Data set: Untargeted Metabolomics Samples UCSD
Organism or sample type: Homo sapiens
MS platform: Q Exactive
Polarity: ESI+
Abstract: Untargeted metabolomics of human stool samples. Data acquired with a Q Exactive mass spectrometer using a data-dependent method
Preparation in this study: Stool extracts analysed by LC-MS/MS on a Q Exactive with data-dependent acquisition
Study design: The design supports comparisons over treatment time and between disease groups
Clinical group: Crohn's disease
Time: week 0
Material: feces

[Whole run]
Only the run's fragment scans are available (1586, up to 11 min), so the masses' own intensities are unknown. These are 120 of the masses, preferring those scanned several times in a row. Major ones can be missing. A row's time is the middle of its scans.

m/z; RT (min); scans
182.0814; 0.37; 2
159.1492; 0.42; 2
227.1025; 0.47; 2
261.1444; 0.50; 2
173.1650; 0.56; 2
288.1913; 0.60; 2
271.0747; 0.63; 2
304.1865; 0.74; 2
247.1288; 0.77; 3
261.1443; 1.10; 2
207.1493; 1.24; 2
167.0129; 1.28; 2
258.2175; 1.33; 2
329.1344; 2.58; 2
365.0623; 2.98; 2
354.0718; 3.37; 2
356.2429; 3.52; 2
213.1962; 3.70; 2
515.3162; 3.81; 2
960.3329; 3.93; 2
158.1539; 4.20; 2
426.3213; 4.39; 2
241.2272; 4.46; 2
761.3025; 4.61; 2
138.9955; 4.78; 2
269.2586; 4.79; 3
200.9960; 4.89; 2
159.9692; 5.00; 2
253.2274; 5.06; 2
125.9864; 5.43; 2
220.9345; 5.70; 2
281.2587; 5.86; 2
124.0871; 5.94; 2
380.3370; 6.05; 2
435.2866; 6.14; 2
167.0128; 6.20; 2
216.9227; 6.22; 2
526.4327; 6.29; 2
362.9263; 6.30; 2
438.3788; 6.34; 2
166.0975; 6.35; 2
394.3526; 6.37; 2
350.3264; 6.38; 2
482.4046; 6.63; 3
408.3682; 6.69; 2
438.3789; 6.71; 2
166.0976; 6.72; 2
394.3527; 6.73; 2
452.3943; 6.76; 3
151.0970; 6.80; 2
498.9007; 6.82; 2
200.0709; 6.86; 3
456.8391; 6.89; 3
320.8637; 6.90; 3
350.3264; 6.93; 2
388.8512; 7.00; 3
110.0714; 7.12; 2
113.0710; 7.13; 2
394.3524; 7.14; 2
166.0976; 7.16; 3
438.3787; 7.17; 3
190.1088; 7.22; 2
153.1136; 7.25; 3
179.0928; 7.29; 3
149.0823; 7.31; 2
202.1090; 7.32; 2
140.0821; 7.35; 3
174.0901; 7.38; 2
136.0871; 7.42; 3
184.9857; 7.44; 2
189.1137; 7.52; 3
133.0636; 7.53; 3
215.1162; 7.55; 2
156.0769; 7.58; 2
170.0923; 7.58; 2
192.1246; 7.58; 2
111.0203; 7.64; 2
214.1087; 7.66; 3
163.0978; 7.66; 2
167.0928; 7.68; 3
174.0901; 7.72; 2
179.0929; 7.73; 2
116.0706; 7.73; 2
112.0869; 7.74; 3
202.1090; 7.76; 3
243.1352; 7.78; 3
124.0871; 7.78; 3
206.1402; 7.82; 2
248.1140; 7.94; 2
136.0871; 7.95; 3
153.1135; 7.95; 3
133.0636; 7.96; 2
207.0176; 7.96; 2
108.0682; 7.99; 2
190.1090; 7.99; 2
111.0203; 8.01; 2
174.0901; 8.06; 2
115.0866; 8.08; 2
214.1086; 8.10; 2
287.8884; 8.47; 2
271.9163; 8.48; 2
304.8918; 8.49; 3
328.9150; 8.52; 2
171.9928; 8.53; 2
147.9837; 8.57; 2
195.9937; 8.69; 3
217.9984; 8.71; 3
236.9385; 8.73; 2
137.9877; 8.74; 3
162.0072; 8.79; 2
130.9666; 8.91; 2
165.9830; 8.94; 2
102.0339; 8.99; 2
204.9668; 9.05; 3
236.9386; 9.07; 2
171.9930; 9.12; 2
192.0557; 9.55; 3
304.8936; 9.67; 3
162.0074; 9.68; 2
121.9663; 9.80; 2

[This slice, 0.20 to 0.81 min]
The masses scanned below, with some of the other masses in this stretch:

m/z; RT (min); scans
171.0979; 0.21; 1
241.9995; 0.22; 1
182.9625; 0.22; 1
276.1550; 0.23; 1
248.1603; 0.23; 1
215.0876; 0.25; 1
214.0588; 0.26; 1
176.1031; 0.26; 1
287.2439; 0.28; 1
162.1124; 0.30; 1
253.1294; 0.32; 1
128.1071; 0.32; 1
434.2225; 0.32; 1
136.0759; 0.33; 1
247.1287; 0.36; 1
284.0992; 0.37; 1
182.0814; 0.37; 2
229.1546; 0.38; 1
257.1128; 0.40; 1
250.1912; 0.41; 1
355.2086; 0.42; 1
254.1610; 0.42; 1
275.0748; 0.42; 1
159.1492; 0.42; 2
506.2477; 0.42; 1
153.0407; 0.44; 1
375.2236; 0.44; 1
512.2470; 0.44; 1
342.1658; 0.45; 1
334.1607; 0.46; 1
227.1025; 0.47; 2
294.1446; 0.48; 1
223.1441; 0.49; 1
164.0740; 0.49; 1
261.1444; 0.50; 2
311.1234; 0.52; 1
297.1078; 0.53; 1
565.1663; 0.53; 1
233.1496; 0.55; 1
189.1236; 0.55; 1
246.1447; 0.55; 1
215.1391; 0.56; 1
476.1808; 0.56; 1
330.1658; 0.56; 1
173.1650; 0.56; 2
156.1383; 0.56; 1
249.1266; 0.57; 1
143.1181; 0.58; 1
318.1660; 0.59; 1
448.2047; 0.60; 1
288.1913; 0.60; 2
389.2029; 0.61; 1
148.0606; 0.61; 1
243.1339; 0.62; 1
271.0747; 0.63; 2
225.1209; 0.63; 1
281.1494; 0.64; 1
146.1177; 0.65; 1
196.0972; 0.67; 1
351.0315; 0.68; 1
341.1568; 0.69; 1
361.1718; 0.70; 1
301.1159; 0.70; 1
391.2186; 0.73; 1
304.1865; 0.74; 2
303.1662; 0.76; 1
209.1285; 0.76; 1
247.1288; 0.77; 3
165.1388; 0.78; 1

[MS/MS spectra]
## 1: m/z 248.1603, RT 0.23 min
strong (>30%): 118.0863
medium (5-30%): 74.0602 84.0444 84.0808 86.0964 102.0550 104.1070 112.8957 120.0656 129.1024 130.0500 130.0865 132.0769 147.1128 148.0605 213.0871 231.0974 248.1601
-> Best ion formula, uncertain: C10H22N3O4+. Class: Carboxylic acids and derivatives.
Peak assignments:
  74.0602 = C3H8NO+ loss of C7H14N2O3
  84.0444 = C4H6NO+ loss of C6H16N2O3
  84.0808 = C5H10N+ loss of C5H12N2O4
  86.0964 = C5H12N+ loss of C5H10N2O4
  102.0550 = C4H8NO2+ loss of C6H14N2O2
  104.1070 = C5H14NO+ loss of C5H8N2O3
  118.0863 = C5H12NO2+ loss of C5H10N2O2
  120.0656 = C4H10NO3+ loss of C6H12N2O
  129.1024 = C6H13N2O+ loss of C4H9NO3
  130.0500 = C5H8NO3+ loss of C5H14N2O
  130.0865 = C6H12NO2+ loss of C4H10N2O2
  132.0769 = C4H10N3O2+ loss of C6H12O2
  147.1128 = C6H15N2O2+ loss of C4H7NO2
  148.0605 = C5H10NO4+ loss of C5H12N2
  248.1601 = precursor
Structure candidates for C10H21N3O4 [M+H]+, most likely first:
  Lysyl threonine, CC(O)C(NC(=O)C(N)CCCCN)C(=O)O (0.12)
  not listed (0.88)

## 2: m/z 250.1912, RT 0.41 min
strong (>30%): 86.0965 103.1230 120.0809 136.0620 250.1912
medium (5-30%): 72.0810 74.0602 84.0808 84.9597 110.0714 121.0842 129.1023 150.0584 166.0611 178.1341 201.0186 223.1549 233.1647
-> C14H24N3O+; most likely C14H23N3O as [M+H]+. No structure assigned.
Peak assignments:
  72.0810 = C4H10N+ loss of C10H14N2O
  74.0602 = C3H8NO+ loss of C11H16N2
  84.0808 = C5H10N+ loss of C9H14N2O
  86.0965 = C5H12N+ loss of C9H12N2O
  103.1230 = C5H15N2+ loss of C9H9NO
  110.0714 = C5H8N3+ loss of C9H16O
  120.0809 = C8H10N+ loss of C6H14N2O
  129.1023 = C6H13N2O+ loss of C8H11N
  178.1341 = C10H16N3+ loss of C4H8O
  233.1647 = C14H21N2O+ loss of NH3
  250.1912 = precursor
Structure candidates for C14H23N3O [M+H]+, most likely first:
  2-amino-N-(5-aminopentyl)-3-phenylpropanamide, NCCCCCNC(=O)C(N)Cc1ccccc1 (in silico) (0.22)
  not listed (0.78)

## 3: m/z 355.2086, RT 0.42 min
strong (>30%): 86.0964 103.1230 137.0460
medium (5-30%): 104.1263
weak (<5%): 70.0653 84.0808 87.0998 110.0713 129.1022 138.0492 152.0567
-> Best ion formula, uncertain: C15H27N6O4+. This ion alone may not settle the call.
Peak assignments:
  86.0964 = C5H12N+
  103.1230 = C5H15N2+
  137.0460 = C5H5N4O+

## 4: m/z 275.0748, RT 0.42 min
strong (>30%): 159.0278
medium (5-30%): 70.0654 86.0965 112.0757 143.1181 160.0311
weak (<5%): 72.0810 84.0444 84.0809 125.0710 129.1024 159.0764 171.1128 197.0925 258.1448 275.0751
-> Likely Deoxyinosine, O=c1[nH]cnc2c1ncn2C1CC(O)C(CO)O1 (C10H12N4O4, [M+Na]+). Class: Purine nucleosides.
Peak assignments:
  70.0654 = C4H8N+
  112.0757 = C6H10NO+ loss of C4H2N3NaO3
  159.0278 = C5H4N4NaO+ loss of C5H8O3
  275.0751 = precursor
Structure candidates for C10H12N4O4 [M+Na]+, most likely first:
  Deoxyinosine, O=c1[nH]cnc2c1ncn2C1CC(O)C(CO)O1 (0.74)
  not listed (0.26)

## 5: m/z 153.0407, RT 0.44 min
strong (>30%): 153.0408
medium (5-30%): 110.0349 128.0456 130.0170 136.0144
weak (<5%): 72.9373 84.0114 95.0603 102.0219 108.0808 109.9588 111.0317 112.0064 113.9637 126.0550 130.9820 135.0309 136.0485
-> C5H5N4O2+; most likely C5H4N4O2 as [M+H]+. No structure assigned.
Peak assignments:
  110.0349 = C4H4N3O+ loss of HNCO
  135.0309 = C5H3N4O+ loss of H2O
  153.0408 = precursor
Structure candidates for C5H4N4O2 [M+H]+, most likely first:
  Oxypurinol, O=c1nc2[nH][nH]cc-2c(=O)[nH]1 (0.20)
  7,9-dihydro-3H-purine-2,8-dione, O=c1ncc2[nH]c(=O)[nH]c2[nH]1 (0.04)
  not listed (0.76)

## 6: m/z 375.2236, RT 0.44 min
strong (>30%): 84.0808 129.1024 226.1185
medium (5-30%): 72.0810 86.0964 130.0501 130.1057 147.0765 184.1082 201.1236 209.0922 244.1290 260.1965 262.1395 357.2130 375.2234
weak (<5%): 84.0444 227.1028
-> Tentatively Asp-Lys-Ile, CCC(C)C(NC(=O)C(CCCCN)NC(=O)C(N)CC(=O)O)C(=O)O or a related isomer (C16H30N4O6, [M+H]+).
Peak assignments:
  72.0810 = C4H10N+
  84.0444 = C4H6NO+
  84.0808 = C5H10N+
  86.0964 = C5H12N+
  129.1024 = C6H13N2O+
  130.0501 = C5H8NO3+
  147.0765 = C5H11N2O3+
  184.1082 = C8H14N3O2+ loss of C8H17NO4
  201.1236 = C9H17N2O3+ loss of C7H14N2O3
  226.1185 = C10H16N3O3+ loss of C6H15NO3
  244.1290 = C10H18N3O4+ loss of C6H13NO2
  260.1965 = C12H26N3O3+ loss of C4H5NO3
  262.1395 = C10H20N3O5+ loss of C6H11NO
  357.2130 = C16H29N4O5+ loss of H2O
  375.2234 = precursor

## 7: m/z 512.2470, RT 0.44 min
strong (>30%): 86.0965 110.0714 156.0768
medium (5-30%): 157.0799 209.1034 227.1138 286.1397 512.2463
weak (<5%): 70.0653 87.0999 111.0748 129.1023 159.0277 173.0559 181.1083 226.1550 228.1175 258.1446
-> Small ions: 156.0768 C6H10N3O2+, 110.0714 C5H8N3+, 86.0965 C5H12N+. Commonly read as 110.0714 (histidine immonium), 86.0965 (leucine or isoleucine immonium), though other structures fit.

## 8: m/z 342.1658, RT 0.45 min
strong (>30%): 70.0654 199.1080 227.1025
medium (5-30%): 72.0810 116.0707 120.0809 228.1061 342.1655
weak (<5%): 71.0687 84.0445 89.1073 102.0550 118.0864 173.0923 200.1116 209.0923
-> Likely Pro-Glu-Pro, O=C(O)CCC(NC(=O)C1CCCN1)C(=O)N1CCCC1C(=O)O or a close isomer (C15H23N3O6, [M+H]+). Class: Polypeptides.
Peak assignments:
  70.0654 = C4H8N+
  72.0810 = C4H10N+
  116.0707 = C5H10NO2+
  120.0809 = C8H10N+
  199.1080 = C9H15N2O3+ loss of C6H9NO3
  227.1025 = C10H15N2O4+ loss of C5H9NO2
  342.1655 = precursor

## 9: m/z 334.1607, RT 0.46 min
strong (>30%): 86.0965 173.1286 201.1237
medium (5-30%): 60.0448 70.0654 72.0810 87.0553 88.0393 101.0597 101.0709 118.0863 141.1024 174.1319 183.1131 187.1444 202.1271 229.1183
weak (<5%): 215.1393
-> C13H24N3O7+; most likely C13H23N3O7 as [M+H]+. No structure assigned. Class: Polypeptides.
Peak assignments:
  60.0448 = C2H6NO+
  70.0654 = C4H8N+
  72.0810 = C4H10N+
  86.0965 = C5H12N+
  87.0553 = C3H7N2O+
  88.0393 = C3H6NO2+
  101.0597 = C5H9O2+
  101.0709 = C4H9N2O+
  118.0863 = C5H12NO2+
  141.1024 = C7H13N2O+ loss of C6H11NO6
  173.1286 = C8H17N2O2+ loss of C5H7NO5
  183.1131 = C9H15N2O2+ loss of C4H9NO5
  187.1444 = C9H19N2O2+ loss of C4H5NO5
  201.1237 = C9H17N2O3+ loss of C4H7NO4
  215.1393 = C10H19N2O3+ loss of C3H5NO4
  229.1183 = C10H17N2O4+ loss of C3H7NO3
Structure candidates for C13H23N3O7 [M+H]+, most likely first:
  Ser-Leu-Asp, CC(C)CC(NC(=O)C(N)CO)C(=O)NC(CC(=O)O)C(=O)O (0.11)
  Ser-Ile-Asp, CCC(C)C(NC(=O)C(N)CO)C(=O)NC(CC(=O)O)C(=O)O (0.03)
  not listed (0.86)

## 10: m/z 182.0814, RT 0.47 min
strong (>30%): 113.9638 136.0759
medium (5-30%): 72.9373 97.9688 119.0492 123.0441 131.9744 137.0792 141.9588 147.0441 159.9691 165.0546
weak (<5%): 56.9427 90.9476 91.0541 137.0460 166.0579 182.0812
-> The ion is C9H12NO3+. Some main peaks are unassigned, so the spectrum may be mixed.

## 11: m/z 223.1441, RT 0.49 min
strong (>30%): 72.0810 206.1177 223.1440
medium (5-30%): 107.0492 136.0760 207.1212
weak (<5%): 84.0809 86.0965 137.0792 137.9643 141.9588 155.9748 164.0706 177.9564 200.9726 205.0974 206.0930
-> The ion is C12H19N2O2+. Class: Benzene and substituted derivatives.
Peak assignments:
  72.0810 = C4H10N+ loss of C8H9NO2
  107.0492 = C7H7O+ loss of C5H12N2O
  136.0760 = C8H10NO+ loss of C4H9NO
  206.1177 = C12H16NO2+ loss of NH3
  223.1440 = precursor

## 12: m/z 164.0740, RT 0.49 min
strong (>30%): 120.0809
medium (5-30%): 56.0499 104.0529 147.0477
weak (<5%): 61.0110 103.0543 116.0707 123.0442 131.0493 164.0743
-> The ion is C6H14NO2S+.

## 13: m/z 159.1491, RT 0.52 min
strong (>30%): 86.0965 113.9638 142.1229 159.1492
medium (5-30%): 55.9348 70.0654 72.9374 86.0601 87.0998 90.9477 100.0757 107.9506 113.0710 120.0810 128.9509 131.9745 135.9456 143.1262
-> Likely C3:0 Cadaverine, CCC(=O)NCCCCCN (C8H18N2O, [M+H]+). Class: Carboxylic acids and derivatives.
Peak assignments:
  70.0654 = C4H8N+ loss of C4H11NO
  86.0601 = C4H8NO+ loss of C4H11N
  86.0965 = C5H12N+ loss of C3H7NO
  100.0757 = C5H10NO+ loss of C3H9N
  142.1229 = C8H16NO+ loss of NH3
  159.1492 = precursor
Structure candidates for C8H18N2O [M+H]+, most likely first:
  C3:0 Cadaverine, CCC(=O)NCCCCCN (0.87)
  not listed (0.13)

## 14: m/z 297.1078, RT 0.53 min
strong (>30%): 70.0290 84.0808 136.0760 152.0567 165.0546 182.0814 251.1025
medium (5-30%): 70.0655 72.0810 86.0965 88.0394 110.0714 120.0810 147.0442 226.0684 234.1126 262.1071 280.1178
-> Likely Aspartyltyrosine, NC(CC(=O)O)C(=O)NC(Cc1ccc(O)cc1)C(=O)O or a close isomer (C13H16N2O6, [M+H]+).
Peak assignments:
  70.0290 = C3H4NO+
  70.0655 = C4H8N+
  72.0810 = C4H10N+
  84.0808 = C5H10N+
  86.0965 = C5H12N+
  88.0394 = C3H6NO2+
  120.0810 = C8H10N+ loss of C5H7NO6
  136.0760 = C8H10NO+ loss of C5H7NO5
  147.0442 = C9H7O2+ loss of C4H10N2O4
  165.0546 = C9H9O3+ loss of C4H8N2O3
  182.0814 = C9H12NO3+ loss of C4H5NO3
  251.1025 = C12H15N2O4+ loss of CH2O2

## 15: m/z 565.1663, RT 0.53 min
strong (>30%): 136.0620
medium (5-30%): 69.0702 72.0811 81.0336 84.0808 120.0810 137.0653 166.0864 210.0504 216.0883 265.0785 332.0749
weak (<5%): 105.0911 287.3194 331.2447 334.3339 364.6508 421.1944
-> C20H26N10O8P+; most likely C20H25N10O8P as [M+H]+. No structure assigned. Class: Purine nucleotides.
Peak assignments:
  69.0702 = C5H9+
  72.0811 = C4H10N+
  81.0336 = C5H5O+
  84.0808 = C5H10N+
  105.0911 = C5H13O2+
  120.0810 = C8H10N+
  136.0620 = C5H6N5+
  166.0864 = C9H12NO2+
  216.0883 = C10H10N5O+
  421.1944 = C17H25N8O5+ loss of C3HN2O3P
Structure candidates for C20H25N10O8P [M+H]+, most likely first:
  dApdA, Nc1ncnc2c1ncn2C1CC(O)C(COP(=O)(O)OC2CC(n3cnc4c(N)ncnc43)OC2CO)O1 (0.26)
  Nc1ncnc2c1ncn2C1CC(O)C(COP(=O)(O)OCC2OC(n3cnc4c(N)ncnc43)CC2O)O1 (0.19)
  not listed (0.55)

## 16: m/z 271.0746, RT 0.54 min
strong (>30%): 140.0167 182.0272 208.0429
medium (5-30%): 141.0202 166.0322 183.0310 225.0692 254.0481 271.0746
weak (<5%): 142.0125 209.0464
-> Likely 3-(Cystein-S-yl)paracetamol, CC(=O)Nc1ccc(O)c(SCC(N)C(=O)O)c1 (C11H14N2O4S, [M+H]+).
Peak assignments:
  140.0167 = C6H6NOS+ loss of C5H9NO3
  166.0322 = C8H8NOS+ loss of C3H7NO3
  182.0272 = C8H8NO2S+ loss of C3H7NO2
  208.0429 = C10H10NO2S+ loss of CH5NO2
  225.0692 = C10H13N2O2S+ loss of CH2O2
  254.0481 = C11H12NO4S+ loss of NH3
  271.0746 = precursor
Structure candidates for C11H14N2O4S [M+H]+, most likely first:
  3-(Cystein-S-yl)paracetamol, CC(=O)Nc1ccc(O)c(SCC(N)C(=O)O)c1 (0.76)
  not listed (0.24)

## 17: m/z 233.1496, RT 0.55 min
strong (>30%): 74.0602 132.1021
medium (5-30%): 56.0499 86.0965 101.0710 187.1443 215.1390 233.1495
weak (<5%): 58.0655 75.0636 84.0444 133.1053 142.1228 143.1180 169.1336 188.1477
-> C10H21N2O4+; most likely C10H20N2O4 as [M+H]+. No structure assigned. Class: Carboxylic acids and derivatives.
Peak assignments:
  56.0499 = C3H6N+ loss of C7H15NO4
  74.0602 = C3H8NO+ loss of C7H13NO3
  86.0965 = C5H12N+ loss of C5H9NO4
  101.0710 = C4H9N2O+ loss of C6H12O3
  132.1021 = C6H14NO2+ loss of C4H7NO2
  187.1443 = C9H19N2O2+ loss of CH2O2
  215.1390 = C10H19N2O3+ loss of H2O
  233.1495 = precursor

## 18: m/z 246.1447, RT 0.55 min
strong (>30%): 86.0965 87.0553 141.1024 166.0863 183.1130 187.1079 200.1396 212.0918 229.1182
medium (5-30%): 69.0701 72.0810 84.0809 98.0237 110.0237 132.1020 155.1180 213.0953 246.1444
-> C10H20N3O4+; most likely C10H19N3O4 as [M+H]+. No structure assigned. Class: Carboxylic acids and derivatives.
Peak assignments:
  69.0701 = C5H9+ loss of C5H11N3O4
  72.0810 = C4H10N+ loss of C6H10N2O4
  84.0809 = C5H10N+ loss of C5H10N2O4
  86.0965 = C5H12N+ loss of C5H8N2O4
  87.0553 = C3H7N2O+ loss of C7H13NO3
  98.0237 = C4H4NO2+ loss of C6H16N2O2
  110.0237 = C5H4NO2+
  132.1020 = C6H14NO2+ loss of C4H6N2O2
  141.1024 = C7H13N2O+ loss of C3H7NO3
  155.1180 = C8H15N2O+ loss of C2H5NO3
  166.0863 = C9H12NO2+
  183.1130 = C9H15N2O2+ loss of CH5NO2
  187.1079 = C8H15N2O3+ loss of C2H5NO
  200.1396 = C9H18N3O2+ loss of CH2O2
  229.1182 = C10H17N2O4+ loss of NH3
  246.1444 = precursor
Structure candidates for C10H19N3O4 [M+H]+, most likely first:
  Asparaginyl-Isoleucine, CCC(C)C(NC(=O)C(N)CC(N)=O)C(=O)O (0.18)
  Asn-Leu, CC(C)CC(NC(=O)C(N)CC(N)=O)C(=O)O (0.04)
  not listed (0.78)

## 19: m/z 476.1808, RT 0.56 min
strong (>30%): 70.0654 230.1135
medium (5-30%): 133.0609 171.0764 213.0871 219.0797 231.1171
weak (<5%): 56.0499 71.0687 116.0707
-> The ion is C18H30N5O8S+. Class: Carboxylic acids and derivatives.
Peak assignments:
  70.0654 = C4H8N+
  133.0609 = C4H9N2O3+
  171.0764 = C7H11N2O3+
  213.0871 = C9H13N2O4+
  230.1135 = C9H16N3O4+

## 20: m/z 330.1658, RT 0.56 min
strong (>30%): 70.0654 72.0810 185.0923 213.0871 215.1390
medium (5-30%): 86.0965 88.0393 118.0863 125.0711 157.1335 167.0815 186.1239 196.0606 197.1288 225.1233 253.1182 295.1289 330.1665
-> Tentatively Asp-Pro-Val, CC(C)C(NC(=O)C1CCCN1C(=O)C(N)CC(=O)O)C(=O)O or a related isomer (C14H23N3O6, [M+H]+).
Peak assignments:
  70.0654 = C4H8N+
  72.0810 = C4H10N+
  86.0965 = C5H12N+
  88.0393 = C3H6NO2+
  118.0863 = C5H12NO2+
  125.0711 = C6H9N2O+
  157.1335 = C8H17N2O+ loss of C6H7NO5
  167.0815 = C8H11N2O2+ loss of C6H13NO4
  185.0923 = C8H13N2O3+ loss of C6H11NO3
  186.1239 = C8H16N3O2+ loss of C6H8O4
  196.0606 = C9H10NO4+ loss of C5H14N2O2
  197.1288 = C10H17N2O2+ loss of C4H7NO4
  213.0871 = C9H13N2O4+ loss of C5H11NO2
  215.1390 = C10H19N2O3+ loss of C4H5NO3
  225.1233 = C11H17N2O3+ loss of C3H7NO3
  253.1182 = C12H17N2O4+ loss of C2H7NO2
  295.1289 = C14H19N2O5+ loss of H2O + NH3
  330.1665 = precursor

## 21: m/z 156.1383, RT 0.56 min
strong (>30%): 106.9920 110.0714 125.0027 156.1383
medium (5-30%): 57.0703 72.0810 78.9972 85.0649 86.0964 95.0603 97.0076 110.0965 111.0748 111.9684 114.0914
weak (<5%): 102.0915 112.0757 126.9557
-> The ion is C9H18NO+. This scan alone may not settle the call.

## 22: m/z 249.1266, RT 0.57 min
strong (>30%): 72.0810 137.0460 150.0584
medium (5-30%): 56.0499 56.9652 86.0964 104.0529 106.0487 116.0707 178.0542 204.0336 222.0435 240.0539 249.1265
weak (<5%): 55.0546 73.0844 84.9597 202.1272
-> C10H21N2O3S+; most likely C10H20N2O3S as [M+H]+. No structure assigned. Class: Carboxylic acids and derivatives.
Peak assignments:
  55.0546 = C4H7+ loss of C6H14N2O3S
  56.0499 = C3H6N+ loss of C7H15NO3S
  72.0810 = C4H10N+ loss of C6H11NO3S
  86.0964 = C5H12N+ loss of C5H9NO3S
  104.0529 = C4H10NS+ loss of C6H11NO3
  116.0707 = C5H10NO2+ loss of C5H11NOS
  150.0584 = C5H12NO2S+ loss of C5H9NO
  178.0542 = C6H12NO3S+ loss of C4H9N
  249.1265 = precursor

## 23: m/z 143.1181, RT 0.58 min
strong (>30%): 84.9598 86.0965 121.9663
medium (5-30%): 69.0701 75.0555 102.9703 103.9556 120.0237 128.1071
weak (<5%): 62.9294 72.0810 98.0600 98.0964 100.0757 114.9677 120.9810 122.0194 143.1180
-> Best ion formula, uncertain: C7H15N2O+. Some main peaks are unassigned, so the spectrum may be mixed.

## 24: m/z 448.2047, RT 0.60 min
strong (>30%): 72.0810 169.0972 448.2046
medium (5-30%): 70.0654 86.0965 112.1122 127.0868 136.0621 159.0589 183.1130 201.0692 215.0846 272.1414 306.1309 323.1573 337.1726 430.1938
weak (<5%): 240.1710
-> Precursor loses H2O to 430.1938. Small ions: 169.0972 C8H13N2O2+, 136.0621 C5H6N5+, 127.0868 C6H11N2O+, 112.1122 C7H14N+, 86.0965 C5H12N+, 72.0810 C4H10N+, 70.0654 C4H8N+. Commonly read as 136.0621 (protonated adenine), 86.0965 (leucine or isoleucine immonium), 70.0654 (proline immonium), though other structures fit. Tentative formulas, best first: C26H30N3O2S+, score 0.28.

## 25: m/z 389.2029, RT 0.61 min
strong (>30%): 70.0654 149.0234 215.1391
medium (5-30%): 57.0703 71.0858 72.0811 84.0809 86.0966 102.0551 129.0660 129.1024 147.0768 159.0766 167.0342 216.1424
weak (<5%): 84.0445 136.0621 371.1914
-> C16H29N4O7+; most likely C16H28N4O7 as [M+H]+. No structure assigned.
Peak assignments:
  57.0703 = C4H9+
  70.0654 = C4H8N+
  71.0858 = C5H11+
  72.0811 = C4H10N+
  84.0445 = C4H6NO+
  84.0809 = C5H10N+
  86.0966 = C5H12N+
  102.0551 = C4H8NO2+
  129.0660 = C5H9N2O2+
  129.1024 = C6H13N2O+
  147.0768 = C5H11N2O3+
  149.0234 = C8H5O3+
  159.0766 = C6H11N2O3+
  167.0342 = C8H7O4+
  215.1391 = C10H19N2O3+ loss of C6H10N2O4
Structure candidates for C16H28N4O7 [M+H]+, most likely first:
  CC(C)C(NC(=O)C1CCCN1C(=O)C(CO)NC(=O)C(N)CO)C(=O)O (in silico) (0.17)
  CC(C)C(NC(=O)C1CCCN1)C(=O)NC(CO)C(=O)NC(CO)C(=O)O (in silico) (0.03)
  not listed (0.80)

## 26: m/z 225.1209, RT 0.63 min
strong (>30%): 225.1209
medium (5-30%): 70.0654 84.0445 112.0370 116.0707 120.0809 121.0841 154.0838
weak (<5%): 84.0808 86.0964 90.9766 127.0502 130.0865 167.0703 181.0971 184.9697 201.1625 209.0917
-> C9H18N2NaO3+; most likely C9H18N2O3 as [M+Na]+. No structure assigned. Class: Carboxylic acids and derivatives.
Peak assignments:
  70.0654 = C4H8N+ loss of C5H10NNaO3
  84.0445 = C4H6NO+ loss of C5H12NNaO2
  84.0808 = C5H10N+ loss of C4H8NNaO3
  86.0964 = C5H12N+ loss of C4H6NNaO3
  112.0370 = C3H7NNaO2+ loss of C6H11NO
  116.0707 = C5H10NO2+ loss of C4H8NNaO
  120.0809 = C8H10N+
  127.0502 = C5H7N2O2+
  130.0865 = C6H12NO2+ loss of C3H6NNaO
  154.0838 = C6H13NNaO2+ loss of C3H5NO
  225.1209 = precursor

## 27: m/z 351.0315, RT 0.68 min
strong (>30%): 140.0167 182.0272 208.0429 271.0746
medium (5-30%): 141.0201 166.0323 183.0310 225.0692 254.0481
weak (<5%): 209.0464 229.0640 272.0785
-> C11H15N2O7S2+; most likely C11H14N2O7S2 as [M+H]+. No structure assigned.
Peak assignments:
  140.0167 = C6H6NOS+
  166.0323 = C8H8NOS+ loss of C3H7NO6S
  182.0272 = C8H8NO2S+ loss of C3H7NO5S
  208.0429 = C10H10NO2S+ loss of CH5NO5S
  225.0692 = C10H13N2O2S+ loss of CH2O5S
  254.0481 = C11H12NO4S+ loss of H3NO3S
  271.0746 = C11H15N2O4S+ loss of SO3
Structure candidates for C11H14N2O7S2 [M+H]+, most likely first:
  CC(=O)Nc1ccc(OS(=O)(=O)O)c(SCC(N)C(=O)O)c1 (in silico) (0.20)
  not listed (0.80)

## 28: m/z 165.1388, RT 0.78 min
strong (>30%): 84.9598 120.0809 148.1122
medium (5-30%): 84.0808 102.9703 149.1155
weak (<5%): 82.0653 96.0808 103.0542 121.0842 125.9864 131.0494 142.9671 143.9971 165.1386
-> The ion is C10H17N2+.
Peak assignments:
  84.0808 = C5H10N+ loss of C5H7N
  120.0809 = C8H10N+ loss of C2H7N
  148.1122 = C10H14N+ loss of NH3
  165.1386 = precursor
Structure candidates for C10H16N2 [M+H]+, most likely first:
  2-(1-methylpyrrol-2-yl)piperidine, Cn1cccc1C1CCCCN1 (0.14)
  not listed (0.86)

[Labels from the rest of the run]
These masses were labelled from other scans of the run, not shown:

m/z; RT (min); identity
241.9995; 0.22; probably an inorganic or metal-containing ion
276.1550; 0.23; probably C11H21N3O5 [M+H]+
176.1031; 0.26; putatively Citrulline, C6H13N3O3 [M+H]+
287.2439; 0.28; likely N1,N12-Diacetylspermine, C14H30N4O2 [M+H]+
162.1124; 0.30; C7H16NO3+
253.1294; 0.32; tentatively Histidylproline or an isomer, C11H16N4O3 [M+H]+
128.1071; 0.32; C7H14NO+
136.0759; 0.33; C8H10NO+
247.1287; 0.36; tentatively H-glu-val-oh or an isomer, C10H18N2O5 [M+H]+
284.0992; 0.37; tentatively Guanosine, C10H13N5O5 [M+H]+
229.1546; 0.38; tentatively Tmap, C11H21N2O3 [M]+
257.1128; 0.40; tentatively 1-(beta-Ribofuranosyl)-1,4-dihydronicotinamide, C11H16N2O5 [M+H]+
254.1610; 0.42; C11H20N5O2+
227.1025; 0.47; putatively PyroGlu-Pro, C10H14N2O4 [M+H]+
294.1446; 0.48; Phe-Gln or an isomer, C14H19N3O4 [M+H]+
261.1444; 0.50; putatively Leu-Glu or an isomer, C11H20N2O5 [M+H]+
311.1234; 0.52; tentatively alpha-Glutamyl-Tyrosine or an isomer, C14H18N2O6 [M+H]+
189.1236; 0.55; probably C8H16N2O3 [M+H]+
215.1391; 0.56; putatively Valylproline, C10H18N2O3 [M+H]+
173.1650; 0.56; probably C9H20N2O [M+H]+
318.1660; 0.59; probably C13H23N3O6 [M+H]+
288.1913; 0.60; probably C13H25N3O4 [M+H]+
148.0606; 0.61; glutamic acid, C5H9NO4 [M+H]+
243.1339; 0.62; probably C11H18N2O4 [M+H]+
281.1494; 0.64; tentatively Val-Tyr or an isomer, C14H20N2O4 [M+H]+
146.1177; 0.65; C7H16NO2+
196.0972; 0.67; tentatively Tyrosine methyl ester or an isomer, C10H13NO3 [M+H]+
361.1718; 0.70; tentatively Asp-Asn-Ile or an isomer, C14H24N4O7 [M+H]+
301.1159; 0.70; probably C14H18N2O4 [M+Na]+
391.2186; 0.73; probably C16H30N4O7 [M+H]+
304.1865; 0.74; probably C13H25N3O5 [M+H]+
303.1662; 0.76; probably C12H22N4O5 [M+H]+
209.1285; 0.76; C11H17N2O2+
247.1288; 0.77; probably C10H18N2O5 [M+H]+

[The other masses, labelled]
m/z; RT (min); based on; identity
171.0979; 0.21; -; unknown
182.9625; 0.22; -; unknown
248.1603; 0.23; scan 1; tentatively C10H22N3O4+
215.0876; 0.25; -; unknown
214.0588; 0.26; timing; probably [M+K]+ of the molecule that gives 176.1031 (putatively Citrulline)
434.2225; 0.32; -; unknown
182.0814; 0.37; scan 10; probably C9H12NO3+ (the spectrum may be mixed)
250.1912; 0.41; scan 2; probably C14H23N3O [M+H]+
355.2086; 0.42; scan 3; tentatively C15H27N6O4+
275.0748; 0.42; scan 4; likely Deoxyinosine, C10H12N4O4 [M+Na]+
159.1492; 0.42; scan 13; likely C3:0 Cadaverine, C8H18N2O [M+H]+
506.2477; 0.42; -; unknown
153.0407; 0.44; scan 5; probably C5H4N4O2 [M+H]+
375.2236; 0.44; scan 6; tentatively Asp-Lys-Ile or an isomer, C16H30N4O6 [M+H]+
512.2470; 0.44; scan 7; unknown
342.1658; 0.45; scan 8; likely Pro-Glu-Pro or an isomer, C15H23N3O6 [M+H]+
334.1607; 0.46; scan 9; probably C13H23N3O7 [M+H]+
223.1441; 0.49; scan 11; C12H19N2O2+
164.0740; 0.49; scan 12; probably C6H14NO2S+
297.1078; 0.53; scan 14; likely Aspartyltyrosine or an isomer, C13H16N2O6 [M+H]+
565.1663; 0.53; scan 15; probably C20H25N10O8P [M+H]+
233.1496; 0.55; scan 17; probably C10H20N2O4 [M+H]+
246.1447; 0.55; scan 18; probably C10H19N3O4 [M+H]+
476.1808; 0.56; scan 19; C18H30N5O8S+
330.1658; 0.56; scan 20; tentatively Asp-Pro-Val or an isomer, C14H23N3O6 [M+H]+
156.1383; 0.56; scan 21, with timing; probably [M+H-NH3]+ of the molecule that gives 173.1650 (C9H20N2O)
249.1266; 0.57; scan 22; probably C10H20N2O3S [M+H]+
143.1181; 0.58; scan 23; tentatively C7H15N2O+ (the spectrum may be mixed)
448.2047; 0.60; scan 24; unknown
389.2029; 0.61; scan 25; probably C16H28N4O7 [M+H]+
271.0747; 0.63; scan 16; likely 3-(Cystein-S-yl)paracetamol, C11H14N2O4S [M+H]+
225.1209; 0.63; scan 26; probably C9H18N2O3 [M+Na]+
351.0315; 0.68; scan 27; probably C11H14N2O7S2 [M+H]+
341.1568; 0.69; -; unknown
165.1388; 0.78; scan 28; C10H17N2+

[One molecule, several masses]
- At 0.26 min, 2 masses probably come from one molecule, putatively Citrulline (C6H13N3O3): 176.1031 [M+H]+ and 214.0588 [M+K]+.
- At 0.56 min, 2 masses probably come from one molecule, C9H20N2O: 173.1650 [M+H]+ and 156.1383 [M+H-NH3]+.